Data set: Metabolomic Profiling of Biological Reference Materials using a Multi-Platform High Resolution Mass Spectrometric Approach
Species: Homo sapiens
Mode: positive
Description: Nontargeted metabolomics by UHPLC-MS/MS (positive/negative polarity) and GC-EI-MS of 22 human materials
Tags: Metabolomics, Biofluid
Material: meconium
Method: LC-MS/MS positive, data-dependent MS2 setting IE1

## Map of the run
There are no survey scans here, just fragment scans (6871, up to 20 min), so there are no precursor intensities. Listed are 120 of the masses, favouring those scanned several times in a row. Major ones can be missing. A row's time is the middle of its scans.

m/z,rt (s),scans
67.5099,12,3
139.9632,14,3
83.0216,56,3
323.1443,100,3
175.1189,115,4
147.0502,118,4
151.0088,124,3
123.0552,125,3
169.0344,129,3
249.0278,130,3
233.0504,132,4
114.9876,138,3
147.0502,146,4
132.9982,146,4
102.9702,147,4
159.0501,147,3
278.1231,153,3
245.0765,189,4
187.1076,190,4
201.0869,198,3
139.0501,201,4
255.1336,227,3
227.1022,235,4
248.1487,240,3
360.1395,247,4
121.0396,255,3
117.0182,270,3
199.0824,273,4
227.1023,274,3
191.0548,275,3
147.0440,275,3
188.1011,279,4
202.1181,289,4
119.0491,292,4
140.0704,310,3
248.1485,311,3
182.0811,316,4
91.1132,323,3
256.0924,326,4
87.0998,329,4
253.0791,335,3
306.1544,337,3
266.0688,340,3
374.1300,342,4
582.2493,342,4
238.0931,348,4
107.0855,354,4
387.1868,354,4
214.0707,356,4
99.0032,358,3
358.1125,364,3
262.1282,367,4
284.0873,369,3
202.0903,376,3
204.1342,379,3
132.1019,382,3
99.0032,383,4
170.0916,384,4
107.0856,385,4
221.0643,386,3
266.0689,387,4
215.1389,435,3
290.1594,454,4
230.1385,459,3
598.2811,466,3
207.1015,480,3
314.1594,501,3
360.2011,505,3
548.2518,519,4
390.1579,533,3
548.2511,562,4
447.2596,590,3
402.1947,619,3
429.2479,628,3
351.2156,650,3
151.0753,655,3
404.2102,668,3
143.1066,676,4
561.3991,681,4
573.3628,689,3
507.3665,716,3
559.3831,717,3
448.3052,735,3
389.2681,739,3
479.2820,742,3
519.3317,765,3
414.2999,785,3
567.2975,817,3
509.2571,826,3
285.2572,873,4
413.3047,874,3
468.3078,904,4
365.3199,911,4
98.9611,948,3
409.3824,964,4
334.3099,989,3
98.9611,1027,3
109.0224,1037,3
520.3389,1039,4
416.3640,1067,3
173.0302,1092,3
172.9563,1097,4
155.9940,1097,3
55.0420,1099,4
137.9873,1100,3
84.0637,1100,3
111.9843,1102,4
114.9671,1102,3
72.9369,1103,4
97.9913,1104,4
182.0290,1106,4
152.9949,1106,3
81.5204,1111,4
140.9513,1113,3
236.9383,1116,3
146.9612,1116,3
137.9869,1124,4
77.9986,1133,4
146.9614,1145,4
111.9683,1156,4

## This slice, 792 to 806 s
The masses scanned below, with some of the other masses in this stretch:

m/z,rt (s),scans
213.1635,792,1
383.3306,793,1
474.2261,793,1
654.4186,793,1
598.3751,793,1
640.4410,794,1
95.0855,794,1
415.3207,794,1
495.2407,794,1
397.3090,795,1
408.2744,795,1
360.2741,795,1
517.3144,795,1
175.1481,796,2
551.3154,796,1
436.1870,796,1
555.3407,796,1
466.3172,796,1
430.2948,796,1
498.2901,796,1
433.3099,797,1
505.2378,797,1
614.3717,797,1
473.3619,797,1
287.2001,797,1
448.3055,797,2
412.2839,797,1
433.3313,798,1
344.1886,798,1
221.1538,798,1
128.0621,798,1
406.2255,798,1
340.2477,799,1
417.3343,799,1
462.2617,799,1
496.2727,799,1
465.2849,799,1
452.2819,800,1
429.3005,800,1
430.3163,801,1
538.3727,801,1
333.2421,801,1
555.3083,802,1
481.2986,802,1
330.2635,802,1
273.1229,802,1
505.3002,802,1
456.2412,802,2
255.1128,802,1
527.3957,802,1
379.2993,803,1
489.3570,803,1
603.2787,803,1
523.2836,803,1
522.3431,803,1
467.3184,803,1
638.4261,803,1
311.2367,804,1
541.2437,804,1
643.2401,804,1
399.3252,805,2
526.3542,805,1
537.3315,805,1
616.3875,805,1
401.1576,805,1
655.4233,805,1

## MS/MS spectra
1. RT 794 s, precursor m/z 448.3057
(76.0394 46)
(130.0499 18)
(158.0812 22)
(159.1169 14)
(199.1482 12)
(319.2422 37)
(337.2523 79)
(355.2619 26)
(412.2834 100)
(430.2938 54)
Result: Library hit: glycocholic acid; C26H43NO6; [M+H-H2O]+; CC(CCC(=O)NCC(=O)O)C1CCC2C3C(O)CC4CC(O)CCC4(C)C3CC(O)C12C. The spectrum does not separate it from glycohyocholic acid (CC(CCC(=O)NCC(=O)O)C1CCC2C3C(O)C(O)C4CC(O)CCC4(C)C3CCC12C).
Peak formulas, by exact mass: 76.0394 = C2H6NO2+; 158.0812 = C7H12NO3+; 159.1169 = C12H15+; 199.1482 = C15H19+; 319.2422 = C24H31+; 337.2523 = C24H33O+; 355.2619 = C24H35O2+ (C2H7NO3 lost); 412.2834 = C26H38NO3+ (2 H2O lost); 430.2938 = C26H40NO4+ (H2O lost)

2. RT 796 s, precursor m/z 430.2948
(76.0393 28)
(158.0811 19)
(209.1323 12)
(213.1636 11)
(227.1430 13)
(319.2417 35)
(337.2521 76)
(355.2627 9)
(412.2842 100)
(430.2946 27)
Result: Elutes with scan 1, and the two masses fit one molecule, C26H43NO6, as [M+H-H2O]+ there and [M+H-2H2O]+ here. That would make the ion C26H40NO4+.
Peak formulas, by exact mass: 76.0393 = C2H6NO2+; 158.0811 = C7H12NO3+; 209.1323 = C16H17+; 213.1636 = C16H21+; 227.1430 = C16H19O+; 319.2417 = C24H31+; 337.2521 = C24H33O+ (C2H7NO3 lost); 355.2627 = C24H35O2+ (C2H5NO2 lost); 412.2842 = C26H38NO3+ (H2O lost); 430.2946 = C26H40NO4+ (precursor)

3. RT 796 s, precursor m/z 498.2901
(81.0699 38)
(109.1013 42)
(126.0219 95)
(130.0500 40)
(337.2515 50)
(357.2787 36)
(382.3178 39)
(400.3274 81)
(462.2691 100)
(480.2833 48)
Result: Neutral losses: 2 H2O to 462.2691. Fragments with one fitting formula: 130.0500 C5H8NO3+, 109.1013 C8H13+, 81.0699 C6H9+.

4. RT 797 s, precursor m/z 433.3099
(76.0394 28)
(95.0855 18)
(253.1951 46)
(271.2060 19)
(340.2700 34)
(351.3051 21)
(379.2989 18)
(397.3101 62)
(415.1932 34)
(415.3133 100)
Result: Fragments with one fitting formula: 95.0855 C7H11+, 76.0394 C2H6NO2+.

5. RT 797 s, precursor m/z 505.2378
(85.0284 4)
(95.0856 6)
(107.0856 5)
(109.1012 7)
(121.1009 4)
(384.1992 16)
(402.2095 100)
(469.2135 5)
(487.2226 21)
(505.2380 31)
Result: Fragments with one fitting formula: 109.1012 C8H13+, 95.0856 C7H11+.

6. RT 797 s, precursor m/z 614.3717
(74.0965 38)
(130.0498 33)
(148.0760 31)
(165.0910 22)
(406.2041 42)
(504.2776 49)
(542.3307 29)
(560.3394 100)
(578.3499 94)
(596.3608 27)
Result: Best ion formula, uncertain: C32H56NO8S+. (p = 0.83).
Peak formulas, by exact mass: 74.0965 = C4H12N+; 130.0498 = C5H8NO3+; 148.0760 = C9H10NO+; 165.0910 = C10H13O2+; 542.3307 = C32H48NO4S+; 560.3394 = C32H50NO5S+ (3 H2O lost); 578.3499 = C32H52NO6S+ (2 H2O lost); 596.3608 = C32H54NO7S+ (H2O lost)

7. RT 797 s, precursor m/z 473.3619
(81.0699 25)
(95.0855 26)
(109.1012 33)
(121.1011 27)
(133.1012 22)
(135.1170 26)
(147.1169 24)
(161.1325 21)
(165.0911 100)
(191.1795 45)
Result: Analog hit: 22-Hydoxy-2-hopen-1-one | CC(C)(O)C1CCC2(C)C1CCC1(C)C2CCC2C3(C)C(=O)C=CC(C)(C)C3CCC21C | [M+H]+ | delta +31.9898 | +O2. 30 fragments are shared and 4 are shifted. Ion C30H49O4+, neutral C30H48O4. Reads as two more oxygens. The link is tentative.
Peak formulas, by exact mass: 81.0699 = C6H9+; 95.0855 = C7H11+; 109.1012 = C8H13+; 121.1011 = C9H13+; 133.1012 = C10H13+; 135.1170 = C10H15+; 147.1169 = C11H15+; 161.1325 = C12H17+; 165.0911 = C10H13O2+; 191.1795 = C14H23+

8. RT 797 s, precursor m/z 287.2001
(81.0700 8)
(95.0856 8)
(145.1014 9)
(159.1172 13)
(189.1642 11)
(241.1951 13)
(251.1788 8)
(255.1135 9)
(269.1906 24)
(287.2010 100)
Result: Neutral losses: H2O to 269.1906, 2 H2O to 251.1788, CH2O2 to 241.1951. Fragments with one fitting formula: 159.1172 C12H15+, 145.1014 C11H13+, 95.0856 C7H11+, 81.0700 C6H9+.

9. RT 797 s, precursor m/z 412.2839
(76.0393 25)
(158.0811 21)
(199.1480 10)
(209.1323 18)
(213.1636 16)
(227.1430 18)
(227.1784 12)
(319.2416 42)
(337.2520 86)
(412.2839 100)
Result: Ion formula C26H38NO3+; adduct and structure open. Possibly formed in the source. (p = 0.99).
Peak formulas, by exact mass: 76.0393 = C2H6NO2+; 158.0811 = C7H12NO3+; 199.1480 = C15H19+; 209.1323 = C16H17+; 213.1636 = C16H21+; 227.1430 = C16H19O+; 227.1784 = C17H23+; 319.2416 = C24H31+ (C2H7NO3 lost); 337.2520 = C24H33O+ (C2H5NO2 lost); 412.2839 = C26H38NO3+ (precursor)

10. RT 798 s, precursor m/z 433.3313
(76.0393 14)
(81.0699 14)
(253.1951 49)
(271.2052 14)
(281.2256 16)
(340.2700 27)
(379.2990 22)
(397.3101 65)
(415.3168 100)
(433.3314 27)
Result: Ion formula C27H45O4+; adduct and structure open. (p = 0.99).
Peak formulas, by exact mass: 81.0699 = C6H9+; 271.2052 = C19H27O+; 379.2990 = C27H39O+ (3 H2O lost); 397.3101 = C27H41O2+ (2 H2O lost); 433.3314 = C27H45O4+ (precursor)

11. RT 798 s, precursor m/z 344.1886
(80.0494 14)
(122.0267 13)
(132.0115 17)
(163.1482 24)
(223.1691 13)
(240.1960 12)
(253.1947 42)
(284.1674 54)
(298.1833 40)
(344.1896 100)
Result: Likely formula C17H29NO4S ([M+H]+, ion C17H30NO4S+). (p = 0.83).
Peak formulas, by exact mass: 80.0494 = C5H6N+; 122.0267 = C3H8NO2S+; 132.0115 = C4H6NO2S+; 163.1482 = C12H19+; 223.1691 = C14H23O2+; 240.1960 = C14H26NO2+; 284.1674 = C15H26NO2S+ (C2H4O2 lost); 298.1833 = C16H28NO2S+ (CH2O2 lost); 344.1896 = C17H30NO4S+ (precursor)

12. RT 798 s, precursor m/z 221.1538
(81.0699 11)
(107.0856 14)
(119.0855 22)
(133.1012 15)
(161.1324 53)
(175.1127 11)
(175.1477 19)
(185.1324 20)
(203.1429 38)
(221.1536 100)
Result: Level 3: related to the [M+H-H2O]+ ion of 2-(7-hydroxy-6-methyloctyl)-2H-furan-5-one, CC(O)C(C)CCCCCC1C=CC(=O)O1, with +C (+12.0000 Da). 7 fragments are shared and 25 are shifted. Ion formula C14H21O2+. The link is tentative.
Peak formulas, by exact mass: 81.0699 = C6H9+; 107.0856 = C8H11+; 119.0855 = C9H11+; 133.1012 = C10H13+ (C4H8O2 lost); 161.1324 = C12H17+ (C2H4O2 lost); 175.1477 = C13H19+ (CH2O2 lost); 185.1324 = C14H17+ (2 H2O lost); 203.1429 = C14H19O+ (H2O lost); 221.1536 = C14H21O2+ (precursor)

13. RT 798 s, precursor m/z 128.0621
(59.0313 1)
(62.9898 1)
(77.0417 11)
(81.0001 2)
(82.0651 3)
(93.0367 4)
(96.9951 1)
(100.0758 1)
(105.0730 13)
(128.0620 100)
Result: No confident match or formula.

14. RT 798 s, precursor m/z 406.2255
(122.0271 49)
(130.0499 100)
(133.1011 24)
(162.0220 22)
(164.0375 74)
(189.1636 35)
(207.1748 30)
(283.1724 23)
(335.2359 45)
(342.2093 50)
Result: Best ion formula, uncertain: C19H36NO6S+. (p = 0.82).
Peak formulas, by exact mass: 122.0271 = C3H8NO2S+; 130.0499 = C5H8NO3+; 133.1011 = C10H13+; 162.0220 = C5H8NO3S+; 164.0375 = C5H10NO3S+; 189.1636 = C14H21+; 207.1748 = C14H23O+; 283.1724 = C16H27O2S+; 342.2093 = C18H32NO3S+ (CH2O2 + H2O lost)

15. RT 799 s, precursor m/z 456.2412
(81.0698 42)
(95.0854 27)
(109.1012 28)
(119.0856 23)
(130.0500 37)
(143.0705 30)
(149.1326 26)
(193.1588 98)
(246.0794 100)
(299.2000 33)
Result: Best ion formula, uncertain: C23H38NO6S+. (p = 0.76).
Peak formulas, by exact mass: 81.0698 = C6H9+; 95.0854 = C7H11+; 109.1012 = C8H13+; 119.0856 = C9H11+; 130.0500 = C5H8NO3+; 143.0705 = C7H11O3+; 149.1326 = C11H17+; 193.1588 = C13H21O+; 246.0794 = C10H16NO4S+; 299.2000 = C20H27O2+

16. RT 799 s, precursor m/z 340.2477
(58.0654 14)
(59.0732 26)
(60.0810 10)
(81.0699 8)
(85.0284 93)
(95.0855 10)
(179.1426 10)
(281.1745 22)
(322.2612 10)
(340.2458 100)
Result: [M+H]+ of CAR 12:2, C19H33NO4 (rule-based lipid annotation).
Peak formulas, by exact mass: 58.0654 = C3H8N+; 60.0810 = C3H10N+; 81.0699 = C6H9+; 85.0284 = C4H5O2+; 95.0855 = C7H11+; 179.1426 = C12H19O+; 281.1745 = C16H25O4+ (C3H9N lost); 340.2458 = C19H34NO4+ (precursor)

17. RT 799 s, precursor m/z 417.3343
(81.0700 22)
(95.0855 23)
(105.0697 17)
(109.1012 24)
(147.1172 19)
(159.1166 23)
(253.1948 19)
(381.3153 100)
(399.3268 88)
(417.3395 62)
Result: Level 3: related to the [M+H]+ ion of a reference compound, CC(C)CCCC(C)C1CCC2C3CC4OC45CC(O)CCC5(C)C3CCC12C, with +O -H2 (+13.9793 Da). 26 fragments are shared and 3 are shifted. Likely C27H44O3, observed as [M+H]+. Treat the relationship as a lead only.
Peak formulas, by exact mass: 81.0700 = C6H9+; 95.0855 = C7H11+; 105.0697 = C8H9+; 109.1012 = C8H13+; 147.1172 = C11H15+; 159.1166 = C12H15+; 381.3153 = C27H41O+ (2 H2O lost); 399.3268 = C27H43O2+ (H2O lost); 417.3395 = C27H45O3+ (precursor)

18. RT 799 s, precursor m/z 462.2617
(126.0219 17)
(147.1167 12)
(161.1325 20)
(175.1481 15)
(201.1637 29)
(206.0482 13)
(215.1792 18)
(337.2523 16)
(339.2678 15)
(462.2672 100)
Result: Fragments with one fitting formula: 161.1325 C12H17+, 147.1167 C11H15+.

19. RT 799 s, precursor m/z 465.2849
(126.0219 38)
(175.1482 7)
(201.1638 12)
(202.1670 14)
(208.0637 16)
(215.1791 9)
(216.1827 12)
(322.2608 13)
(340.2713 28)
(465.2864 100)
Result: No confident match or formula.

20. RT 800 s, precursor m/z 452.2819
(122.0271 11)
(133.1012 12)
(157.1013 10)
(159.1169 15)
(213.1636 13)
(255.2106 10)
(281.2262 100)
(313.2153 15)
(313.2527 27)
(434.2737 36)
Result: Ion formula C25H42NO4S+; adduct and structure open. (p = 0.97).
Peak formulas, by exact mass: 122.0271 = C3H8NO2S+; 133.1012 = C10H13+; 157.1013 = C12H13+; 159.1169 = C12H15+; 213.1636 = C16H21+; 255.2106 = C19H27+; 281.2262 = C21H29+; 313.2153 = C21H29O2+; 313.2527 = C22H33O+; 434.2737 = C25H40NO3S+ (H2O lost)

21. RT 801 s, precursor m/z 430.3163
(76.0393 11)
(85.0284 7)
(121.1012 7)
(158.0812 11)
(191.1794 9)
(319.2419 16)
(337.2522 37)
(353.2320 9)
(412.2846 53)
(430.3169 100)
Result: Fragments with one fitting formula: 158.0812 C7H12NO3+, 121.1012 C9H13+, 85.0284 C4H5O2+, 76.0393 C2H6NO2+.

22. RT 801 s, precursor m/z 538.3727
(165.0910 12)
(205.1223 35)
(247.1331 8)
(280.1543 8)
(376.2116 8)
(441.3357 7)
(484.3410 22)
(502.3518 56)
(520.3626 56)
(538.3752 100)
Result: Best ion formula, uncertain: C30H52NO7+. (p = 0.66).
Peak formulas, by exact mass: 165.0910 = C10H13O2+; 205.1223 = C13H17O2+; 247.1331 = C15H19O3+; 280.1543 = C15H22NO4+; 441.3357 = C29H45O3+; 484.3410 = C30H46NO4+ (3 H2O lost); 502.3518 = C30H48NO5+ (2 H2O lost); 520.3626 = C30H50NO6+ (H2O lost); 538.3752 = C30H52NO7+ (precursor)

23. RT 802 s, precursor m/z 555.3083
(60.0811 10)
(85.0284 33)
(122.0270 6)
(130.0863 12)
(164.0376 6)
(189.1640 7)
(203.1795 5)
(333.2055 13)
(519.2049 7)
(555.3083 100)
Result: Fragments with one fitting formula: 130.0863 C6H12NO2+, 85.0284 C4H5O2+, 60.0811 C3H10N+. Possible markers: 85.0284 (the acylcarnitine marker).

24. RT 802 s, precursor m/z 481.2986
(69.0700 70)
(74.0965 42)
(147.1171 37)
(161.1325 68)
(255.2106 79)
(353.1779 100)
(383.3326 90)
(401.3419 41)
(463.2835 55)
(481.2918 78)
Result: Neutral losses: SO3 to 401.3419. Fragments with one fitting formula: 161.1325 C12H17+, 147.1171 C11H15+, 74.0965 C4H12N+, 69.0700 C5H9+.

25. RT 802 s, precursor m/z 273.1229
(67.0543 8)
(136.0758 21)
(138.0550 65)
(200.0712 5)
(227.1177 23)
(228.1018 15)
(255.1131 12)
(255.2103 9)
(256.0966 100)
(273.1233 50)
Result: Likely formula C15H16N2O3 ([M+H]+, ion C15H17N2O3+). (p = 0.86).
Peak formulas, by exact mass: 67.0543 = C5H7+; 136.0758 = C8H10NO+; 138.0550 = C7H8NO2+; 200.0712 = C12H10NO2+ (C3H7NO lost); 227.1177 = C14H15N2O+ (CH2O2 lost); 228.1018 = C14H14NO2+ (CH3NO lost); 255.1131 = C15H15N2O2+ (H2O lost); 256.0966 = C15H14NO3+ (NH3 lost); 273.1233 = C15H17N2O3+ (precursor)

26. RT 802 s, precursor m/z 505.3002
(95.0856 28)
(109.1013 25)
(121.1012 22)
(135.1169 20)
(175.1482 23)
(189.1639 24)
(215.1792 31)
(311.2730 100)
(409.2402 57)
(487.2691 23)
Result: Fragments with one fitting formula: 135.1169 C10H15+, 121.1012 C9H13+, 109.1013 C8H13+, 95.0856 C7H11+.

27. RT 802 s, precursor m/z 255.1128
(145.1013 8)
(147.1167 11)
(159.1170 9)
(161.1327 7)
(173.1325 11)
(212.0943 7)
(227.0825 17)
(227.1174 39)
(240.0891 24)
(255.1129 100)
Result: Elutes with scan 25, and the two masses fit one molecule, C15H16N2O3, as [M+H]+ there and [M+H-H2O]+ here. The ion is then C15H15N2O2+.
Peak formulas, by exact mass: 145.1013 = C11H13+; 159.1170 = C12H15+ (C3N2O2 lost); 212.0943 = C13H12N2O+•; 227.1174 = C14H15N2O+ (CO lost); 240.0891 = C14H12N2O2+•; 255.1129 = C15H15N2O2+ (precursor)

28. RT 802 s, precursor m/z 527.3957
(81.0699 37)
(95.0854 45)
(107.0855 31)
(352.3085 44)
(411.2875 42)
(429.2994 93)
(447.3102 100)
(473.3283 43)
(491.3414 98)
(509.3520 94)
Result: Fragments with one fitting formula: 107.0855 C8H11+, 95.0854 C7H11+, 81.0699 C6H9+.

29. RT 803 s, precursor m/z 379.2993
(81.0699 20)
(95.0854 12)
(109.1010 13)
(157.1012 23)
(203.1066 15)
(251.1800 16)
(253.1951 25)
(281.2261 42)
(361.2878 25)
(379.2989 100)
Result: Best ion formula, uncertain: C27H39O+. (p = 0.76).
Peak formulas, by exact mass: 81.0699 = C6H9+; 95.0854 = C7H11+; 109.1010 = C8H13+; 157.1012 = C12H13+; 251.1800 = C19H23+; 253.1951 = C19H25+; 281.2261 = C21H29+ (C6H10O lost); 361.2878 = C27H37+ (H2O lost); 379.2989 = C27H39O+ (precursor)

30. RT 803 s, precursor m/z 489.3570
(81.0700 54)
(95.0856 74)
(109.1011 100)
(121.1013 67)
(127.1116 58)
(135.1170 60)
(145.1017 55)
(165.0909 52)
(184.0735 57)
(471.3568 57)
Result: Fragments with one fitting formula: 145.1017 C11H13+, 135.1170 C10H15+, 127.1116 C8H15O+, 121.1013 C9H13+, 109.1011 C8H13+, 95.0856 C7H11+, 81.0700 C6H9+.

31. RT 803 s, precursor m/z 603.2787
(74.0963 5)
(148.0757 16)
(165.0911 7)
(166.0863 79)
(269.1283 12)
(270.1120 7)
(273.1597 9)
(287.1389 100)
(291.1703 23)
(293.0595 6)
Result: Fragments with one fitting formula: 165.0911 C10H13O2+, 74.0963 C4H12N+.

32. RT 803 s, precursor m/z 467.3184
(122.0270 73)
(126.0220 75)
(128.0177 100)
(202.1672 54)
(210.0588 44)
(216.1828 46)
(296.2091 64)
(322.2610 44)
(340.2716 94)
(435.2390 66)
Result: Best ion formula, uncertain: C26H44NO6+. The selected precursor is its M+1 isotope peak.

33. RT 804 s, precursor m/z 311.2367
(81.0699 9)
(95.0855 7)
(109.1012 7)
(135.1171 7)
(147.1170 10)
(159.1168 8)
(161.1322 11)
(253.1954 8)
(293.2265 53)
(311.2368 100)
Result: Ion formula C22H31O+; adduct and structure open. (p = 1.00). Likely class: Steroids and steroid derivatives.
Ranked candidates for C22H32O2 [M+H-H2O]+: 0.28 CC12CCC(O)CC1CCC1C2CCC23C=CCC(=O)C2CCC13; 0.15 CC12CCC(O)CC1CCC1C2CCC23C(=O)C=CCC2CCC13; 0.07 CC12CCC(O)CC1CCC1C2CCC23C=CC(=O)CC2CCC13; 0.05 CC#CC1(O)CCC2C3CC=C4CC(O)CCC4(C)C3CCC21C; 0.05 CC12CCC(O)CC1CCC1C2CCC23CC(=O)C=CC2CCC13; 0.40 something else
Peak formulas, by exact mass: 81.0699 = C6H9+; 95.0855 = C7H11+; 109.1012 = C8H13+; 135.1171 = C10H15+; 147.1170 = C11H15+; 159.1168 = C12H15+; 161.1322 = C12H17+; 253.1954 = C19H25+ (C3H6O lost); 293.2265 = C22H29+ (H2O lost); 311.2368 = C22H31O+ (precursor)

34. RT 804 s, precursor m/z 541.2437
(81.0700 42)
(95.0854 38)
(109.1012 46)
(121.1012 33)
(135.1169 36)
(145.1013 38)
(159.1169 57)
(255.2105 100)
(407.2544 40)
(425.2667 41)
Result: Fragments with one fitting formula: 159.1169 C12H15+, 145.1013 C11H13+, 135.1169 C10H15+, 121.1012 C9H13+, 109.1012 C8H13+, 95.0854 C7H11+, 81.0700 C6H9+.

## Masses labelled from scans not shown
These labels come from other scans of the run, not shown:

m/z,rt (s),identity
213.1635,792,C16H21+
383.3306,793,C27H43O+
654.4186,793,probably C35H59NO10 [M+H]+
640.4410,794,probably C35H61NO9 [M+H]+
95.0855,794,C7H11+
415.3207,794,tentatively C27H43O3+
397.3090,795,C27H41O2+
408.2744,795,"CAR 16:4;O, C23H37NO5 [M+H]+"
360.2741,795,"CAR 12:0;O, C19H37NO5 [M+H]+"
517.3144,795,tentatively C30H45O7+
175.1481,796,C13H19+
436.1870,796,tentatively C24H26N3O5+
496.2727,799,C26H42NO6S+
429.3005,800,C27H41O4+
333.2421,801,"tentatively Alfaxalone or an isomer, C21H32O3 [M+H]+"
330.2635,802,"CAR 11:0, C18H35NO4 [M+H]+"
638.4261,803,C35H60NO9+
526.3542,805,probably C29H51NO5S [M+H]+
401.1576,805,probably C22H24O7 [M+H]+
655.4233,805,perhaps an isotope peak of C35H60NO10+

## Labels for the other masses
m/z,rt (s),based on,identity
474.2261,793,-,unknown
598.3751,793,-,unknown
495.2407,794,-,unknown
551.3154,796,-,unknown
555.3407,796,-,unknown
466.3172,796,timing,probably [M+H]+ of the molecule that gives 448.3055 (putatively glycocholic acid or an isomer)
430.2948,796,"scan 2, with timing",probably [M+H-2H2O]+ of the molecule that gives 448.3055 (putatively glycocholic acid or an isomer)
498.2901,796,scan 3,unknown
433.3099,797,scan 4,unknown
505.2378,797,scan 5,unknown
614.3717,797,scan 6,tentatively C32H56NO8S+
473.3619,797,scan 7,probably C30H48O4 [M+H]+
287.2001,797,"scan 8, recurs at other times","unknown (perhaps background, or a peak's tail)"
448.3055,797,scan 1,"putatively glycocholic acid or an isomer, C26H43NO6 [M+H-H2O]+"
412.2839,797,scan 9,C26H38NO3+
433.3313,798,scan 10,C27H45O4+
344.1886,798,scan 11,probably C17H29NO4S [M+H]+
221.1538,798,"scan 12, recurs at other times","C14H21O2+ (perhaps background, or a peak's tail)"
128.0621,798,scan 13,unknown
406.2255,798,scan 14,tentatively C19H36NO6S+
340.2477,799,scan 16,"CAR 12:2, C19H33NO4 [M+H]+"
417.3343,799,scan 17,probably C27H44O3 [M+H]+
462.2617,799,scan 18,unknown
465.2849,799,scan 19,unknown
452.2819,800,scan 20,C25H42NO4S+
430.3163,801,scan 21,unknown
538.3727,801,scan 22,tentatively C30H52NO7+
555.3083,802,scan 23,unknown
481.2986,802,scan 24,unknown
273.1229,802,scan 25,probably C15H16N2O3 [M+H]+
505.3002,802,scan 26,unknown
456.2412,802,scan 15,tentatively C23H38NO6S+
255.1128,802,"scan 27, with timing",probably [M+H-H2O]+ of the molecule that gives 273.1229 (C15H16N2O3)
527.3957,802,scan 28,unknown
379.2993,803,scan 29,tentatively C27H39O+
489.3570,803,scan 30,unknown
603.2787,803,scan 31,unknown
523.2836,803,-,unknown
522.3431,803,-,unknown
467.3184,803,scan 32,perhaps an isotope peak of C26H44NO6+
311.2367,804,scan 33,C22H31O+
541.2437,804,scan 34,unknown
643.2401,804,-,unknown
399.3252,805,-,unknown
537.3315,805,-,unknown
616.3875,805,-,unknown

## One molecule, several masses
- At 797 s, 3 masses probably come from one molecule, putatively glycocholic acid or an isomer (C26H43NO6): 448.3055 [M+H-H2O]+, 466.3172 [M+H]+ and 430.2948 [M+H-2H2O]+.
- At 802 s, 2 masses probably come from one molecule, C15H16N2O3: 273.1229 [M+H]+ and 255.1128 [M+H-H2O]+.